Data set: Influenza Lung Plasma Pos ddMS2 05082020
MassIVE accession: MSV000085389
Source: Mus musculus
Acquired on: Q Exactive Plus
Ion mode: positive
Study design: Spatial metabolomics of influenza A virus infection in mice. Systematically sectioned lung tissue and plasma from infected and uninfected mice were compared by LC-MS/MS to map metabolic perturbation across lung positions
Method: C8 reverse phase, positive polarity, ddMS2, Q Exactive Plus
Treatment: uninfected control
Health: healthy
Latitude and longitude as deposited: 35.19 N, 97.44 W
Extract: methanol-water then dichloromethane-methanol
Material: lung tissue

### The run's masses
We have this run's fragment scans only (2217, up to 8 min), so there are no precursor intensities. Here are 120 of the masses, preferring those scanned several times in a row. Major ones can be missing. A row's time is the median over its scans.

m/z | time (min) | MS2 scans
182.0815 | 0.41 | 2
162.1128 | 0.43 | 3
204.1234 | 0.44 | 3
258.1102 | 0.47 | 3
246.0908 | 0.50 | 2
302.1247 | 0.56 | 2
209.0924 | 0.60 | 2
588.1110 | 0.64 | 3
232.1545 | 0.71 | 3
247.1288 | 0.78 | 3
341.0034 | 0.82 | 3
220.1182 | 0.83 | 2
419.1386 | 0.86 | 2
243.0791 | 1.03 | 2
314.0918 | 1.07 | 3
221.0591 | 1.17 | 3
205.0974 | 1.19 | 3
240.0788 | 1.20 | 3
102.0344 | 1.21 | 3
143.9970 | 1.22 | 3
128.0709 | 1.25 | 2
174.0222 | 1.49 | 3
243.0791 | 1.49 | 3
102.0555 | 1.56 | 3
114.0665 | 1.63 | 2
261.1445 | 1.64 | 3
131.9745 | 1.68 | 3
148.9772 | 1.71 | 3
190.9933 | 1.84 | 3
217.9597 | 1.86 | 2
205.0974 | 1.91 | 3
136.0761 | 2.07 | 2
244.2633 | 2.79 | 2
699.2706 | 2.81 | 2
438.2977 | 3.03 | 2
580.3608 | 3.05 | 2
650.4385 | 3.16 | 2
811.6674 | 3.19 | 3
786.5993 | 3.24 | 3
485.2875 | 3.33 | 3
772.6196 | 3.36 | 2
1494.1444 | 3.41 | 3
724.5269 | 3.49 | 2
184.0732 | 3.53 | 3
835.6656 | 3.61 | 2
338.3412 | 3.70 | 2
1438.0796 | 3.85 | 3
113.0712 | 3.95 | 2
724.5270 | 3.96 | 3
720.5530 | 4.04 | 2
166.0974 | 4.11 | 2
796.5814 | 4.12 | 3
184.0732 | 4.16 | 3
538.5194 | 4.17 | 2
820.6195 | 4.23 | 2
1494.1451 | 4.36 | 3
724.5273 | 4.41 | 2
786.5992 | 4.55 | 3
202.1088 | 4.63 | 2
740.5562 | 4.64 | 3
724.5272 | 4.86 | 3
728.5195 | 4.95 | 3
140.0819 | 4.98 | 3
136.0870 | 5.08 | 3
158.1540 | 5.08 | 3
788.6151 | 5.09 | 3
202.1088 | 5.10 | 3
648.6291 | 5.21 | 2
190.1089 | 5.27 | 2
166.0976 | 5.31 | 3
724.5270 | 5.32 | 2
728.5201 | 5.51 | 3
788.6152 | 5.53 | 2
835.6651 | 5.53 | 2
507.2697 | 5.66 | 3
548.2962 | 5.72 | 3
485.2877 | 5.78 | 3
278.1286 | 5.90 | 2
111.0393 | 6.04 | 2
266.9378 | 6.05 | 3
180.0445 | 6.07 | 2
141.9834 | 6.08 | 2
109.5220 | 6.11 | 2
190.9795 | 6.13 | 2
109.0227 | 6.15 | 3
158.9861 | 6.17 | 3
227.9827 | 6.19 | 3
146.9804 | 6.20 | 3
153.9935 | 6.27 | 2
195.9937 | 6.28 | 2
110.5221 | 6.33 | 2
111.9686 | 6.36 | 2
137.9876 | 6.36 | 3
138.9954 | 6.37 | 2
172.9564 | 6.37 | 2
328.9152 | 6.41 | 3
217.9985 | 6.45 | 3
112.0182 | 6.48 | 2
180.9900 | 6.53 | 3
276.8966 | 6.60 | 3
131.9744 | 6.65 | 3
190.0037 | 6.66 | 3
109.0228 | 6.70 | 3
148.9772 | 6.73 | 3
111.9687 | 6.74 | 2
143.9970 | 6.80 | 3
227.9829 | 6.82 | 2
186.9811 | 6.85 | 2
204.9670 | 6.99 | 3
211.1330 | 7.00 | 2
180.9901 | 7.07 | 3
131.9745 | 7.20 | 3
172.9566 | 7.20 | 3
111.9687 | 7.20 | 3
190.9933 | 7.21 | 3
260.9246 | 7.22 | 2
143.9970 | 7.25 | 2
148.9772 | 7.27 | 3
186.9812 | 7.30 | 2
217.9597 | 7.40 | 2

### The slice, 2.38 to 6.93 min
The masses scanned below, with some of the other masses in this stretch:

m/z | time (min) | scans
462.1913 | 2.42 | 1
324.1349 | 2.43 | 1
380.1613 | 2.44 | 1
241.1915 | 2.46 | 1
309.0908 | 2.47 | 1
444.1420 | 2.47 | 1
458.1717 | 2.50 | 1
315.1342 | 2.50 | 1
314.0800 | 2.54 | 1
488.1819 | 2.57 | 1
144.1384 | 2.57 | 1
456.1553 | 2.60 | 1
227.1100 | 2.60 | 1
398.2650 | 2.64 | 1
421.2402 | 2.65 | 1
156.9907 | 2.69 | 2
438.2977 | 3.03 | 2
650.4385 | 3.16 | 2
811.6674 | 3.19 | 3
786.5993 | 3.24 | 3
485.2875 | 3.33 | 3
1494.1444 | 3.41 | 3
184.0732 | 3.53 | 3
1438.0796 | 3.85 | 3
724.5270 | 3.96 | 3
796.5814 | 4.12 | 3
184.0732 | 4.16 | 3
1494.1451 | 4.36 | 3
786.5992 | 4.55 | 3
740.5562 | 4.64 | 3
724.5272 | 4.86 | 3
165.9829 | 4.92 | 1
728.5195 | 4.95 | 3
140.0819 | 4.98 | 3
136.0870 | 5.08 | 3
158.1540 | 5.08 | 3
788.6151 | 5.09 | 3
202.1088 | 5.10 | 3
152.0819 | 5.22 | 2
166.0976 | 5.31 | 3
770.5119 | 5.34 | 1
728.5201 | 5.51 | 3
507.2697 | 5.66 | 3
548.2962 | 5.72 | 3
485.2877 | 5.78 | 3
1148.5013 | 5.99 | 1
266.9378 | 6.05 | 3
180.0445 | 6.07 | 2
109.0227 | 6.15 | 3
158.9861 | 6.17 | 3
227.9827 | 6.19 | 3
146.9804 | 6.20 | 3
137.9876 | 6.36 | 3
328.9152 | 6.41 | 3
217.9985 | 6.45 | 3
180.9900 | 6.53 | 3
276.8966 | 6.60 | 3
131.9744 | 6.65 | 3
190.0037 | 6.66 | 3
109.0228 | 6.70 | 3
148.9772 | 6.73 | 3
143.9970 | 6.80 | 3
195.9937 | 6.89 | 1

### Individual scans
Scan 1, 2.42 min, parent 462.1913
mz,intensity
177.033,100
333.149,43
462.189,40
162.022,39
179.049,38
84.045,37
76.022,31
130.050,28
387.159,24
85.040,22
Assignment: Ion C19H32N3O8S+, likely [M+H]+ of C19H31N3O8S; structure open. Estimated probability 0.86. Likely class: Carboxylic acids and derivatives.
Ranked candidates for C19H31N3O8S [M+H]+: CCCCCC1OC(=O)CC1SCC(NC(=O)CCC(N)C(=O)O)C(=O)NCC(=O)O (in silico) 8%; CCCCC=CC(CC(=O)O)SCC(NC(=O)CCC(N)C(=O)O)C(=O)NCC(=O)O (in silico) 3%; none of these 89%
Peaks: 76.022 C2H6NS+; 84.045 C4H6NO+; 85.040 C3H5N2O+; 130.050 C5H8NO3+; 162.022 C5H8NO3S+; 177.033 C5H9N2O3S+; 333.149 C14H25N2O5S+; 387.159 C17H27N2O6S+ (loss of C2H5NO2); 462.189 C19H32N3O8S+ precursor

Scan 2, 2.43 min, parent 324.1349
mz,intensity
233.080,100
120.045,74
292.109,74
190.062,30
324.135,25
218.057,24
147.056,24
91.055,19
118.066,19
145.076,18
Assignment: The ion is C18H18N3O3+. This scan alone may not settle the call. Estimated probability 0.92.
Peaks: 91.055 C7H7+; 118.066 C8H8N+; 120.045 C7H6NO+; 145.076 C9H9N2+; 147.056 C8H7N2O+; 190.062 C9H8N3O2+; 218.057 C10H8N3O3+; 233.080 C11H11N3O3+•; 292.109 C17H14N3O2+ (loss of CH4O); 324.135 C18H18N3O3+ precursor

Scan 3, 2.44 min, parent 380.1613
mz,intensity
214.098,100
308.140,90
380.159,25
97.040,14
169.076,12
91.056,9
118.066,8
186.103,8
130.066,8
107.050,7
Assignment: By mass alone: 130.066 C9H8N+, 118.066 C8H8N+, 107.050 C7H7O+, 97.040 C4H5N2O+. Formula candidates: C21H22N3O4+, score 0.30. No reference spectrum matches.

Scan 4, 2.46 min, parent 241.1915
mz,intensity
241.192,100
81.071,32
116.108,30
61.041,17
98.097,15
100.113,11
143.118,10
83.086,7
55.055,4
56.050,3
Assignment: Ion formula probably C13H25N2O2+. This scan alone may not settle the call. Estimated probability 0.84.
Peaks: 55.055 C4H7+; 56.050 C3H6N+; 81.071 C6H9+; 83.086 C6H11+; 98.097 C6H12N+; 100.113 C6H14N+; 116.108 C6H14NO+; 143.118 C7H15N2O+ (loss of C6H10O); 241.192 C13H25N2O2+ precursor

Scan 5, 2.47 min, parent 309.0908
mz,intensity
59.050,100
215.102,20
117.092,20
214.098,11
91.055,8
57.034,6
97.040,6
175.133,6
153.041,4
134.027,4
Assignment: By mass alone: 117.092 C6H13O2+, 97.040 C4H5N2O+, 91.055 C7H7+, 59.050 C3H7O+, 57.034 C3H5O+. No formula scored well. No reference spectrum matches.

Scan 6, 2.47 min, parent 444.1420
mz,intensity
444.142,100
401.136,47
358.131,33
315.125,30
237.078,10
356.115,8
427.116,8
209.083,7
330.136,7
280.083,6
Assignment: Reads as metal adduct ion. Estimated probability 0.58.

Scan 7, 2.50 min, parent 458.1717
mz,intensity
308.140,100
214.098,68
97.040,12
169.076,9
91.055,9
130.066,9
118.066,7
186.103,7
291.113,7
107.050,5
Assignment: Ion formula probably C26H24N3O5+. Estimated probability 0.64.
Peaks: 91.055 C7H7+; 97.040 C4H5N2O+; 107.050 C7H7O+; 118.066 C8H8N+; 130.066 C9H8N+; 169.076 C11H9N2+; 186.103 C11H12N3+; 214.098 C12H12N3O+; 291.113 C18H15N2O2+; 308.140 C18H18N3O2+

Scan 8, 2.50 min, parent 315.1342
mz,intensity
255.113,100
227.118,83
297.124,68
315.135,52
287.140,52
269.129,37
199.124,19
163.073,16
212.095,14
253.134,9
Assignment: [M+H]+ of C17H18N2O4; a weak lead is C=CC1=C(C)C(=O)NC1=Cc1[nH]c(C=O)c(CCC(=O)O)c1C or something close to it. Estimated probability 0.52.
Ranked candidates for C17H18N2O4 [M+H]+: C=CC1=C(C)C(=O)NC1=Cc1[nH]c(C=O)c(CCC(=O)O)c1C 41%; C=CC1=C(C)C(=Cc2[nH]c(C=O)c(CCC(=O)O)c2C)NC1=O 23%; none of these 36%
Peaks: 163.073 C5H11N2O4+; 199.124 C13H15N2+; 212.095 C13H12N2O+•; 227.118 C14H15N2O+ (loss of C3H4O3); 253.134 C16H17N2O+ (loss of CH2O3); 255.113 C15H15N2O2+ (loss of C2H4O2); 269.129 C16H17N2O2+ (loss of CH2O2); 287.140 C16H19N2O3+ (loss of CO); 297.124 C17H17N2O3+ (loss of H2O); 315.135 C17H19N2O4+ precursor

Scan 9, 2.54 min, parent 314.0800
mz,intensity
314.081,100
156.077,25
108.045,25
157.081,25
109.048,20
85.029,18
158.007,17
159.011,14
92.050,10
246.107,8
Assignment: Formula candidates: C12H16N3O5S+, score 0.59. If right, neutral C12H15N3O5S, [M+H]+. If C12H16N3O5S+: peaks explained: 157.081 C7H13N2S+, 156.077 C6H10N3O2+, 108.045 C6H6NO+, 92.050 C6H6N+, 85.029 C4H5O2+. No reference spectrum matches.

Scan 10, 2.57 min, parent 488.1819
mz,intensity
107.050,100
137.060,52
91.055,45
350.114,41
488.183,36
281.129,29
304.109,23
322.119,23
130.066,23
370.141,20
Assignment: Ion C27H26N3O6+, likely [M+H]+ of C27H25N3O6; structure open. Estimated probability 0.72.
Peaks: 91.055 C7H7+; 107.050 C7H7O+; 130.066 C9H8N+; 137.060 C8H9O2+; 281.129 C17H17N2O2+; 304.109 C18H14N3O2+; 322.119 C18H16N3O3+; 350.114 C19H16N3O4+; 370.141 C19H20N3O5+; 488.183 C27H26N3O6+ precursor

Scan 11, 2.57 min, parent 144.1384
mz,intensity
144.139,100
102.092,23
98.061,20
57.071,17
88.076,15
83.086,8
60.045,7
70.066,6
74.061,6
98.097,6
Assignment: Ion C8H18NO+, likely [M+H]+ of C8H17NO; structure open. Estimated probability 0.84.
Ranked candidates for C8H17NO [M+H]+: Octanamide, CCCCCCCC(N)=O 11%; none of these 89%
Peaks: 57.071 C4H9+ (loss of C4H9NO); 60.045 C2H6NO+ (loss of C6H12); 70.066 C4H8N+ (loss of C4H10O); 74.061 C3H8NO+ (loss of C5H10); 83.086 C6H11+ (loss of C2H7NO); 88.076 C4H10NO+ (loss of C4H8); 98.097 C6H12N+ (loss of C2H6O); 102.092 C5H12NO+ (loss of C3H6); 144.139 C8H18NO+ precursor

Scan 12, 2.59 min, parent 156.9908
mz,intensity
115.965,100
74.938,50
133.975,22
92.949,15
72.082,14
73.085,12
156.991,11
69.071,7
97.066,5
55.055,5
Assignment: Reads as inorganic or metal-containing ion. Estimated probability 0.80.

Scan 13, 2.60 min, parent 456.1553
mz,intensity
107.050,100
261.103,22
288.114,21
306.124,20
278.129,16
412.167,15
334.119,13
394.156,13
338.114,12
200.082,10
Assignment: Ion C26H22N3O5+, likely [M+H]+ of C26H21N3O5; structure open. Estimated probability 0.89.
Ranked candidates for C26H21N3O5 [M+H]+: c2-hydroperoxy-coelenterazine, O=C1N2C=C(c3ccc(O)cc3)N=C(Cc3ccccc3)C2=NC1(Cc1ccc(O)cc1)OO 27%; coelenterazine dioxetanone, O=C1OOC1(Cc1ccc(O)cc1)Nc1ncc(-c2ccc(O)cc2)nc1Cc1ccccc1 25%; none of these 48%
Peaks: 107.050 C7H7O+; 200.082 C11H10N3O+; 261.103 C17H13N2O+; 278.129 C17H16N3O+; 288.114 C18H14N3O+; 306.124 C18H16N3O2+; 334.119 C19H16N3O3+; 338.114 C18H16N3O4+; 394.156 C25H20N3O2+ (loss of CH2O3); 412.167 C25H22N3O3+ (loss of CO2)

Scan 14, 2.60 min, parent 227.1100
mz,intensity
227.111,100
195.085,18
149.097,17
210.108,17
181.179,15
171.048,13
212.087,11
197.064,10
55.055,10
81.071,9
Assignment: Ion C12H19O2S+, likely [M+H]+ of C12H18O2S; structure open. Estimated probability 0.75.
Peaks: 55.055 C4H7+; 81.071 C6H9+; 149.097 C10H13O+ (loss of C2H6OS); 171.048 C8H11O2S+ (loss of C4H8); 195.085 C11H15OS+ (loss of CH4O); 197.064 C10H13O2S+ (loss of C2H6); 210.108 C12H18OS+•; 212.087 C11H16O2S+•; 227.111 C12H19O2S+ precursor

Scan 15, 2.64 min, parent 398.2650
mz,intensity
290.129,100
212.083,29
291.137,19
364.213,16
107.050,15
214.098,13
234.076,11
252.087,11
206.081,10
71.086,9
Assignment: By mass alone: 107.050 C7H7O+, 71.086 C5H11+. No formula scored well. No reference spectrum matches.

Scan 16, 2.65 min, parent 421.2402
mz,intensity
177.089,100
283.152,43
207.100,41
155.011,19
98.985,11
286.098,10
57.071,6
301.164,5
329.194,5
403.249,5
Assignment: Tentatively COCOCN(COC)c1nc(N(COC)COC)nc(N(COC)COC)n1 (C16H32N6O7, [M+H]+). Estimated probability 0.56.
Ranked candidates for C16H32N6O7 [M+H]+: COCOCN(COC)c1nc(N(COC)COC)nc(N(COC)COC)n1 56%; none of these 44%
Peaks: 57.071 C4H9+; 283.152 C10H23N2O7+; 301.164 C11H21N6O4+; 329.194 C13H25N6O4+ (loss of C3H8O3)

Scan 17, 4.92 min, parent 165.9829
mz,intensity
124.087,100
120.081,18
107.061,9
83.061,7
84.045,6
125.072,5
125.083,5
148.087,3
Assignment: No formula scored well. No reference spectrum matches.

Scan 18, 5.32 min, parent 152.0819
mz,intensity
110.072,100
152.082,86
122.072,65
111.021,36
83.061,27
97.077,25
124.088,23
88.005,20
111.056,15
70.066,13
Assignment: Ion C7H10N3O+, likely [M+H]+ of C7H9N3O; structure open. Estimated probability 0.78.
Peaks: 70.066 C4H8N+ (loss of C3H2N2O); 83.061 C4H7N2+ (loss of C3H3NO); 97.077 C5H9N2+ (loss of C2HNO); 110.072 C5H8N3+ (loss of C2H2O); 111.056 C5H7N2O+ (loss of C2H3N); 122.072 C6H8N3+ (loss of CH2O); 124.088 C6H10N3+ (loss of CO); 152.082 C7H10N3O+ precursor

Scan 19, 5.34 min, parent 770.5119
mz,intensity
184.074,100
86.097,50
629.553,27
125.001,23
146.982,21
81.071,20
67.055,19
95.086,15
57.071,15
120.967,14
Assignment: By mass alone: 95.086 C7H11+, 86.097 C5H12N+, 81.071 C6H9+, 67.055 C5H7+, 57.071 C4H9+. No formula scored well. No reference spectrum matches.

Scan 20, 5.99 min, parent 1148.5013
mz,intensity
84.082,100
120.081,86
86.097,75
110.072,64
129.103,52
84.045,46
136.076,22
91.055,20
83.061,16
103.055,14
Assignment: By mass alone: 120.081 C8H10N+, 110.072 C5H8N3+, 103.055 C8H7+, 91.055 C7H7+, 86.097 C5H12N+, 84.082 C5H10N+, 84.045 C4H6NO+, 83.061 C4H7N2+. Commonly read as 120.081 (phenylalanine immonium), 110.072 (histidine immonium), 91.055 (benzyl or tropylium), though other structures fit. No formula scored well. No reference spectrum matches.

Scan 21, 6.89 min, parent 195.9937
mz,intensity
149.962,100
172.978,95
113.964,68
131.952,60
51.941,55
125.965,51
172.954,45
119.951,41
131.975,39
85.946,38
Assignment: Reads as inorganic or metal-containing ion. Estimated probability 0.80.

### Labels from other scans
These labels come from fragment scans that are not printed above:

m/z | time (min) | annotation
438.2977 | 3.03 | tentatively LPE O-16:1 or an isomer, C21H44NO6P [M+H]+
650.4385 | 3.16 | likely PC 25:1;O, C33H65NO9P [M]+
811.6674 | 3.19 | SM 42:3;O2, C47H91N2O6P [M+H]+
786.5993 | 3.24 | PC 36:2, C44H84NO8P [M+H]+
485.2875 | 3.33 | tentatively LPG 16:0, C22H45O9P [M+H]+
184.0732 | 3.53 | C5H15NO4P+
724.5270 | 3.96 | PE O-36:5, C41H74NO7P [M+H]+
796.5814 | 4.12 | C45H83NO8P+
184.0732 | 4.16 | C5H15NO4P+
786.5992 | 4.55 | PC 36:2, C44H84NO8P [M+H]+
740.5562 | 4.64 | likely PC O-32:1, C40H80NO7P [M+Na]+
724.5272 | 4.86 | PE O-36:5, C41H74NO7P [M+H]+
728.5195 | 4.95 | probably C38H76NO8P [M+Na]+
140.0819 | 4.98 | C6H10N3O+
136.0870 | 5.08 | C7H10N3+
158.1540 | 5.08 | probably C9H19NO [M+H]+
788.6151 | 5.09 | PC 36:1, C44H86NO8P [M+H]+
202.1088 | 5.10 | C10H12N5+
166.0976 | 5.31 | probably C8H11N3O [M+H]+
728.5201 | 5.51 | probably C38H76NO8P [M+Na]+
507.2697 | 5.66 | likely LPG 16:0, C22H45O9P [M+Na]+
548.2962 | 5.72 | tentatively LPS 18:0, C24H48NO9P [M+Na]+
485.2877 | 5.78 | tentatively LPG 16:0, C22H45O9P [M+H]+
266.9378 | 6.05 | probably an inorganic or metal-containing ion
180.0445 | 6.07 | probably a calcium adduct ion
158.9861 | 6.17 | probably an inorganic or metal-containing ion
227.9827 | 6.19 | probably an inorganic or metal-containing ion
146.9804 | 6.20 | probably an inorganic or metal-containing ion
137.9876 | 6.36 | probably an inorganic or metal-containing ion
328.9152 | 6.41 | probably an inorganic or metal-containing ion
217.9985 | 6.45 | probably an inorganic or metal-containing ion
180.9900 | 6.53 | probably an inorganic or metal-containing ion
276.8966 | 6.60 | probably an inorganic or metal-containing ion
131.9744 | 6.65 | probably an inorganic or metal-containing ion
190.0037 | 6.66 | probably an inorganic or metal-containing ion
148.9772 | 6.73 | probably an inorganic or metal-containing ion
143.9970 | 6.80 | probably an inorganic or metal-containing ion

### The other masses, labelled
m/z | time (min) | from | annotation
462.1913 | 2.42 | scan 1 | probably C19H31N3O8S [M+H]+
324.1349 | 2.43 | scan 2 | probably C18H18N3O3+
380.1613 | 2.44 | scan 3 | unknown
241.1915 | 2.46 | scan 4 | tentatively C13H25N2O2+
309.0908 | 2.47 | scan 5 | unknown
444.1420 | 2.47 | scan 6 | probably a metal adduct ion
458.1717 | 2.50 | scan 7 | tentatively C26H24N3O5+
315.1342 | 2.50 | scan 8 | tentatively C=CC1=C(C)C(=O)NC1=Cc1[nH]c(C=O)c(CCC(=O)O)c1C or an isomer, C17H18N2O4 [M+H]+
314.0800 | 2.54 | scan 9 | unknown
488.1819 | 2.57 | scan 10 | probably C27H25N3O6 [M+H]+
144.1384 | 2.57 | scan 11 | probably C8H17NO [M+H]+
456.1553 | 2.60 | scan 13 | probably C26H21N3O5 [M+H]+
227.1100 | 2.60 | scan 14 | probably C12H18O2S [M+H]+
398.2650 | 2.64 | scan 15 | unknown
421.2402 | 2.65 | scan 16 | tentatively COCOCN(COC)c1nc(N(COC)COC)nc(N(COC)COC)n1, C16H32N6O7 [M+H]+, usually a lab contaminant
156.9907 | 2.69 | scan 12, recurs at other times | probably an inorganic or metal-containing ion (perhaps background, or a peak's tail)
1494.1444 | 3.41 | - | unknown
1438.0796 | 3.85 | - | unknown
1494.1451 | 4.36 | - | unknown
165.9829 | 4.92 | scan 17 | unknown
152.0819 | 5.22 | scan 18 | probably C7H9N3O [M+H]+
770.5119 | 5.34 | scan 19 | unknown
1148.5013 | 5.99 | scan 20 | unknown
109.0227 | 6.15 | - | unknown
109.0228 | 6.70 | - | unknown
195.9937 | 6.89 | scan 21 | probably an inorganic or metal-containing ion